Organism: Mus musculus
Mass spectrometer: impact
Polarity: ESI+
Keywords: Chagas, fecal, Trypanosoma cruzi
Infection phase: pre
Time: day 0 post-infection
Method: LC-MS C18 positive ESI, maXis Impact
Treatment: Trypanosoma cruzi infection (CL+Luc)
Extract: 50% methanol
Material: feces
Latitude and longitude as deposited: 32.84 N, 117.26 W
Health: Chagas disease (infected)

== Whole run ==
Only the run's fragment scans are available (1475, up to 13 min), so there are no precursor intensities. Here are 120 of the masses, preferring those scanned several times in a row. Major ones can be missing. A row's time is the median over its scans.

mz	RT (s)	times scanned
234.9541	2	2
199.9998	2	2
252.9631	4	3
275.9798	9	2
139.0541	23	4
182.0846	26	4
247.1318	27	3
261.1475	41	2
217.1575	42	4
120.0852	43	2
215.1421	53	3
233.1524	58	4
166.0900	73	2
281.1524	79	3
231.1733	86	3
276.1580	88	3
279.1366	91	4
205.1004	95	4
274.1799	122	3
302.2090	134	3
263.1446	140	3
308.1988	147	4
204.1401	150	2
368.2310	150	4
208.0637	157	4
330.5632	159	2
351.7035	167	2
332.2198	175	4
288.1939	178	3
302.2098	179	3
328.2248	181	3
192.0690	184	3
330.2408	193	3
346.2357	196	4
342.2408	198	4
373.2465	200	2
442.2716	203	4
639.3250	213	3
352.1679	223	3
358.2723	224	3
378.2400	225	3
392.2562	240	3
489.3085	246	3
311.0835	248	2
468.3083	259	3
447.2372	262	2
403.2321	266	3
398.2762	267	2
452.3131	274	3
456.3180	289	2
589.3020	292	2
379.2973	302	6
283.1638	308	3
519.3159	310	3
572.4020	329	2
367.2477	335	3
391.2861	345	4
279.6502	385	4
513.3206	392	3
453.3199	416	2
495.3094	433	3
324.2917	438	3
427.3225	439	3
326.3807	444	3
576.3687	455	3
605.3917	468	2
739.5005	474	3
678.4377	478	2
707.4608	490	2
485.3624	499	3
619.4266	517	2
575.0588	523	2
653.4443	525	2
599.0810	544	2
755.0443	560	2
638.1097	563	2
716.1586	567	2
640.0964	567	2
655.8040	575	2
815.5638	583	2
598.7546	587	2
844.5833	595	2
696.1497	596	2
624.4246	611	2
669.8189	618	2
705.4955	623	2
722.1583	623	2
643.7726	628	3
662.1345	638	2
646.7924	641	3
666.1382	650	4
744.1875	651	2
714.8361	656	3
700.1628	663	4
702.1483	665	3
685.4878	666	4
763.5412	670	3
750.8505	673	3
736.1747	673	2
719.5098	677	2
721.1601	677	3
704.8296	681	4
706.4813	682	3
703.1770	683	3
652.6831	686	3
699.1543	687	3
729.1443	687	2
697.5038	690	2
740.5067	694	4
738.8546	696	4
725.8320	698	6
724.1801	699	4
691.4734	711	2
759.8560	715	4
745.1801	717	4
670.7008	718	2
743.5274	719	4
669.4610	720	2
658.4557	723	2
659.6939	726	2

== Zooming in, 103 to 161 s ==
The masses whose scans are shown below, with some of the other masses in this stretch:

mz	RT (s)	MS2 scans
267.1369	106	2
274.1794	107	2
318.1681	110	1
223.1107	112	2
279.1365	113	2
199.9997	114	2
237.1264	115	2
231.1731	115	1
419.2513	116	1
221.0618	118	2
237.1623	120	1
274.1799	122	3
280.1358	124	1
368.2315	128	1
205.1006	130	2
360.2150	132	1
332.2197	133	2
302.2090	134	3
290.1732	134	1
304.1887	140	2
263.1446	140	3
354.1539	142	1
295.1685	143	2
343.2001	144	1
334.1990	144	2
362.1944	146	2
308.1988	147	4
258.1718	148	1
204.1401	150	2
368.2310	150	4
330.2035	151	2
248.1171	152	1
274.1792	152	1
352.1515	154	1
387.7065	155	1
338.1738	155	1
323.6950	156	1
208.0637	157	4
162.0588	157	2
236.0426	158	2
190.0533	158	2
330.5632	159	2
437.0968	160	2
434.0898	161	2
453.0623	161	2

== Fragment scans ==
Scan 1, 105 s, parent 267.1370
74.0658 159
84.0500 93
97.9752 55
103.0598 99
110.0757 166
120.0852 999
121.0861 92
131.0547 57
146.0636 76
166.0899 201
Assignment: Ion formula probably C13H19N2O4+. This scan alone may not settle the call. Much of the strong signal is not assigned to this ion.

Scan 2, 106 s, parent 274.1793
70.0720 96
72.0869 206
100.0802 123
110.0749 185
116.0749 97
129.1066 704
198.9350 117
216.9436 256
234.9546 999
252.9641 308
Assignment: Unknown.

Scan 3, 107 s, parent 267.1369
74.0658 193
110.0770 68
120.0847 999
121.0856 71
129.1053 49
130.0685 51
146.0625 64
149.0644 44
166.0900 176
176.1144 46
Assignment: Ion formula probably C13H19N2O4+. This scan alone may not settle the call. Much of the strong signal is not assigned to this ion.

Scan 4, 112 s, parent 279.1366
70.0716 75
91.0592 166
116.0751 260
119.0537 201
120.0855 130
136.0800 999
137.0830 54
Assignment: Ion formula C14H19N2O4+; adduct and structure open. This scan alone may not settle the call. Much of the strong signal is not assigned to this ion.

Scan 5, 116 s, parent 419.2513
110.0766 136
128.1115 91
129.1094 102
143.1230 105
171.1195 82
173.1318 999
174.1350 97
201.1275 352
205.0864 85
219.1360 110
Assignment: Ion formula C18H35N4O7+; adduct and structure open. This scan alone may not settle the call.

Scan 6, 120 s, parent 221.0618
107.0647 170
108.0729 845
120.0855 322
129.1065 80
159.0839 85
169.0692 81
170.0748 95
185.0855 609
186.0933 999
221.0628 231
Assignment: Ion formula probably C9H15Cl2N2+. This scan alone may not settle the call. (p = 0.74).
Peaks: 170.0748: C9H13ClN+; 185.0855: C9H14ClN2+; 221.0628: C9H15Cl2N2+ (precursor)

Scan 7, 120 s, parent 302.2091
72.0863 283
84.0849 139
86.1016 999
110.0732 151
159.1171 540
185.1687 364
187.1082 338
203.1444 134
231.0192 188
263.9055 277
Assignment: Likely formula C14H27N3O4 ([M+H]+, ion C14H28N3O4+). Much of the strong signal is not assigned to this ion.

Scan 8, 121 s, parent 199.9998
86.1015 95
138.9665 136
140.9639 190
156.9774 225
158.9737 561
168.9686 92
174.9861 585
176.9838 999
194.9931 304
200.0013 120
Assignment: Likely inorganic or metal-containing ion. (p = 0.80)

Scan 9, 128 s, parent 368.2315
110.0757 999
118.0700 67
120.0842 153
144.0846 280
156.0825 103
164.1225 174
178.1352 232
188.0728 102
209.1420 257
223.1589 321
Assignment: Likely formula C17H29N5O4 ([M+H]+, ion C17H30N5O4+). Much of the strong signal is not assigned to this ion.

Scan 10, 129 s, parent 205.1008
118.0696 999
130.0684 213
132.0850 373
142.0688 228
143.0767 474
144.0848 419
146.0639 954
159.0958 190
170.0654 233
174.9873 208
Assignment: Likely formula C11H12N2O2 ([M+H]+, ion C11H13N2O2+). Much of the strong signal is not assigned to this ion.

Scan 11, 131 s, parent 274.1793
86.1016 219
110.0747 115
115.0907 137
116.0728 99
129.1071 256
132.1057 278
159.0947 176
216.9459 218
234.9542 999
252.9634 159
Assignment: No annotation.

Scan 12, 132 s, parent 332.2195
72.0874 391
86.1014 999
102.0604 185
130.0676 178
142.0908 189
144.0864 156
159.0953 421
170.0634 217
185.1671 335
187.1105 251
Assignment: Ion formula C15H30N3O5+; adduct and structure open. This scan alone may not settle the call. Much of the strong signal is not assigned to this ion.

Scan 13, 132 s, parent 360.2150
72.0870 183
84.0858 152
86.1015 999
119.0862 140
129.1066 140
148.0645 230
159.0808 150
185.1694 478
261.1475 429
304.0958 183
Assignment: Unknown.

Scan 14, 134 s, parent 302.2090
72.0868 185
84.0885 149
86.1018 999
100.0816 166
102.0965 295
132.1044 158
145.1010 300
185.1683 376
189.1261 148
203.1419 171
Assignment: Ion formula probably C14H28N3O4+. Much of the strong signal is not assigned to this ion.

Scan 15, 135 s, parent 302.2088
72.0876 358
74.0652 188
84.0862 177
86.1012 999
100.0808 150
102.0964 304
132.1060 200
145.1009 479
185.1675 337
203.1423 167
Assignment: Ion formula probably C14H28N3O4+. This spectrum alone may not be enough to confirm it. Much of the strong signal is not assigned to this ion.

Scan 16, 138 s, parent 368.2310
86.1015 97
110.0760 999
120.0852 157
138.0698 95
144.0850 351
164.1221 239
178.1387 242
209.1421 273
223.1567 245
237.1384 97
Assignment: Ion formula C17H30N5O4+; adduct and structure open. Much of the strong signal is not assigned to this ion.

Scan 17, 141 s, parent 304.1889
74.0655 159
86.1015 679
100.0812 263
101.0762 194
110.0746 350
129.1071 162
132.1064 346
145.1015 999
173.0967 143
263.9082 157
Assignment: Ion formula probably C13H26N3O5+. Much of the strong signal is not assigned to this ion.

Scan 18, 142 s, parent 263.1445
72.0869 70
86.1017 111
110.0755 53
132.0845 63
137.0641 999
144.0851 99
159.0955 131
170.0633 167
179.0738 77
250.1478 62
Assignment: Candidate ion formulas, none certain: C11H23N2O3S+ 0.11.

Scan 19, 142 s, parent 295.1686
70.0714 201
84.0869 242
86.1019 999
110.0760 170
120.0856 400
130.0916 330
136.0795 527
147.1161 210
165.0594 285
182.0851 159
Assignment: Ion formula C15H23N2O4+; adduct and structure open. This scan alone may not settle the call. Much of the strong signal is not assigned to this ion.

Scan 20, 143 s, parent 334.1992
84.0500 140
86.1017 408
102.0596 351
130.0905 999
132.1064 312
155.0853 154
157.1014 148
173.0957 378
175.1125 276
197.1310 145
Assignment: Ion formula probably C14H28N3O6+. This spectrum alone may not be enough to confirm it. Much of the strong signal is not assigned to this ion.

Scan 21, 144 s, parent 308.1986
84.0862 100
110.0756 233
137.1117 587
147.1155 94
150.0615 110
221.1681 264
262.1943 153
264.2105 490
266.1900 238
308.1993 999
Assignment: Ion formula probably C16H26N3O3+. This scan alone may not settle the call.

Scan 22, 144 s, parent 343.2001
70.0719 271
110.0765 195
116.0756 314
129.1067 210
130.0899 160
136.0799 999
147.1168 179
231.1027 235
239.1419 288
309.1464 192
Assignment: Ion formula probably C15H27N4O5+. This spectrum alone may not be enough to confirm it. Much of the strong signal is not assigned to this ion.

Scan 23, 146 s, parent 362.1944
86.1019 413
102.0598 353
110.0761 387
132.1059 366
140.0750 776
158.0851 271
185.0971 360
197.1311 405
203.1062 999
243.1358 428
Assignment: Ion formula C15H28N3O7+; adduct and structure open. This scan alone may not settle the call.

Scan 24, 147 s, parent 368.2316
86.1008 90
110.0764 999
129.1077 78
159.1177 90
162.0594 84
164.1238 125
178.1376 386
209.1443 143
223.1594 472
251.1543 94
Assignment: Ion formula C17H30N5O4+; adduct and structure open. Much of the strong signal is not assigned to this ion.

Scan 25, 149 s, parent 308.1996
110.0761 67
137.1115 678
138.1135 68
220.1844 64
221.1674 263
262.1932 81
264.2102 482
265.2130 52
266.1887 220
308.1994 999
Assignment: Likely formula C16H25N3O3 ([M+H]+, ion C16H26N3O3+). This scan alone may not settle the call. (p = 0.70).
Peaks: 221.1674: C13H21N2O+; 262.1932: C15H24N3O+; 264.2102: C15H26N3O+; 266.1887: C14H24N3O2+; 308.1994: C16H26N3O3+ (precursor)

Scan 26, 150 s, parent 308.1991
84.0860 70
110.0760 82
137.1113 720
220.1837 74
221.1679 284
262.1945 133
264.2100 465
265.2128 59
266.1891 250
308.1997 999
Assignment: Likely formula C16H25N3O3 ([M+H]+, ion C16H26N3O3+). This scan alone may not settle the call. (p = 0.73).
Peaks: 220.1837: C13H22N3+; 221.1679: C13H21N2O+; 262.1945: C15H24N3O+; 264.2100: C15H26N3O+; 266.1891: C14H24N3O2+; 308.1997: C16H26N3O3+ (precursor)

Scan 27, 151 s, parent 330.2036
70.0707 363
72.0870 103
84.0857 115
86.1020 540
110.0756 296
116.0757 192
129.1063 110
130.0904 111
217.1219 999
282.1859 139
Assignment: Likely formula C15H27N3O5 ([M+H]+, ion C15H28N3O5+). Much of the strong signal is not assigned to this ion.

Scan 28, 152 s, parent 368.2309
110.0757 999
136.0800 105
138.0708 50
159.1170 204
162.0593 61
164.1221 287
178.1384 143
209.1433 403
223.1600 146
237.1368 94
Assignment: Ion formula C17H30N5O4+; adduct and structure open. Much of the strong signal is not assigned to this ion.

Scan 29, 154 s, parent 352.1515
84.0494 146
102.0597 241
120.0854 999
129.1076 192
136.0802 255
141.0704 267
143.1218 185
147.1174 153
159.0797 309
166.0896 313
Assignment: Likely formula C16H21N3O6 ([M+H]+, ion C16H22N3O6+).

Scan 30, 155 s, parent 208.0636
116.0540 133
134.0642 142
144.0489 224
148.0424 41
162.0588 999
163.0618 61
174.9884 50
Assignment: Likely formula C7H13NO4S ([M+H]+, ion C7H14NO4S+).

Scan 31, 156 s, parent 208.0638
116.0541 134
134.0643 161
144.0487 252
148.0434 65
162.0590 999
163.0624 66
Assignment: Likely formula C7H13NO4S ([M+H]+, ion C7H14NO4S+).

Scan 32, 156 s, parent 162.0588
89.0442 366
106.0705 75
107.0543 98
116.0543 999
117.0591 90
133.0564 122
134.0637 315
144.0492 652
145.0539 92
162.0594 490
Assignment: Likely formula C6H11NO2S ([M+H]+, ion C6H12NO2S+). This scan alone may not settle the call. (p = 0.79).
Peaks: 106.0705: C4H12NS+; 107.0543: C4H11OS+; 116.0543: C5H10NS+; 144.0492: C6H10NOS+; 162.0594: C6H12NO2S+ (precursor)

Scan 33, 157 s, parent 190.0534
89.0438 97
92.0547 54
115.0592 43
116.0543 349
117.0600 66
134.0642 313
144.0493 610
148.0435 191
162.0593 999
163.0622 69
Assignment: Appears at about the same time as scan 30, and together they fit one molecule, C7H13NO4S, as [M+H]+ there and [M+H-H2O]+ here. From this scan alone: Likely metal adduct ion. (p = 0.68)

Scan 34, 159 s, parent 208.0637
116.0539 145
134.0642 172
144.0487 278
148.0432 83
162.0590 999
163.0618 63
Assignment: Likely formula C7H13NO4S ([M+H]+, ion C7H14NO4S+).

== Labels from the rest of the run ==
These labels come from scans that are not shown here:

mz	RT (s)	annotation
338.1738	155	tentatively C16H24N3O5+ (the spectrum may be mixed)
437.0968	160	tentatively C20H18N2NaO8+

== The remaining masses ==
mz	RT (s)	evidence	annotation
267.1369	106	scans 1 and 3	tentatively C13H19N2O4+ (the spectrum may be mixed)
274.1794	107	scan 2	unassigned
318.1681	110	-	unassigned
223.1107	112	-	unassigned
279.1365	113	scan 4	probably C14H19N2O4+ (the spectrum may be mixed)
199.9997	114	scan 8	probably an inorganic or metal-containing ion
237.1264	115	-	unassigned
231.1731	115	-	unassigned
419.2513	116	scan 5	probably C18H35N4O7+
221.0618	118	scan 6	tentatively C9H15Cl2N2+
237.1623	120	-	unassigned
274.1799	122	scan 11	unassigned
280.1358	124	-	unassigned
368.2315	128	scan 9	probably C17H29N5O4 [M+H]+ (the spectrum may be mixed)
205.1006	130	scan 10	probably C11H12N2O2 [M+H]+ (the spectrum may be mixed)
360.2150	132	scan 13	unassigned
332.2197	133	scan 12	probably C15H30N3O5+ (the spectrum may be mixed)
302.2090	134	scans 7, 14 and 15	probably C14H27N3O4 [M+H]+ (the spectrum may be mixed)
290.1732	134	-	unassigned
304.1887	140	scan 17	tentatively C13H26N3O5+ (the spectrum may be mixed)
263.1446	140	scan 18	unassigned
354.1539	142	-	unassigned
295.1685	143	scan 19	probably C15H23N2O4+ (the spectrum may be mixed)
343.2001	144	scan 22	tentatively C15H27N4O5+ (the spectrum may be mixed)
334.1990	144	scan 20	tentatively C14H28N3O6+ (the spectrum may be mixed)
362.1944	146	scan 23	probably C15H28N3O7+
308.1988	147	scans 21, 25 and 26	probably C16H25N3O3 [M+H]+
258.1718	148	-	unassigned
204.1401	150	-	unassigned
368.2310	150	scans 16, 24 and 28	probably C17H30N5O4+ (the spectrum may be mixed)
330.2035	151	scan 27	probably C15H27N3O5 [M+H]+ (the spectrum may be mixed)
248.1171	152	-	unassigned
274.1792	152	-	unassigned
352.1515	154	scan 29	probably C16H21N3O6 [M+H]+
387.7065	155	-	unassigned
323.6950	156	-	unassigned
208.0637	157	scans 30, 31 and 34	probably C7H13NO4S [M+H]+
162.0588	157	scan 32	probably C6H11NO2S [M+H]+
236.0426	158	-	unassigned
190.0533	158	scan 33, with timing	probably [M+H-H2O]+ of the molecule that gives 208.0637 (C7H13NO4S)
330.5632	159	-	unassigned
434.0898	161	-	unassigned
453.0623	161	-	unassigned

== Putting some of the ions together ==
- At 157 s, 2 masses probably come from one molecule, C7H13NO4S: 208.0637 [M+H]+ and 190.0533 [M+H-H2O]+.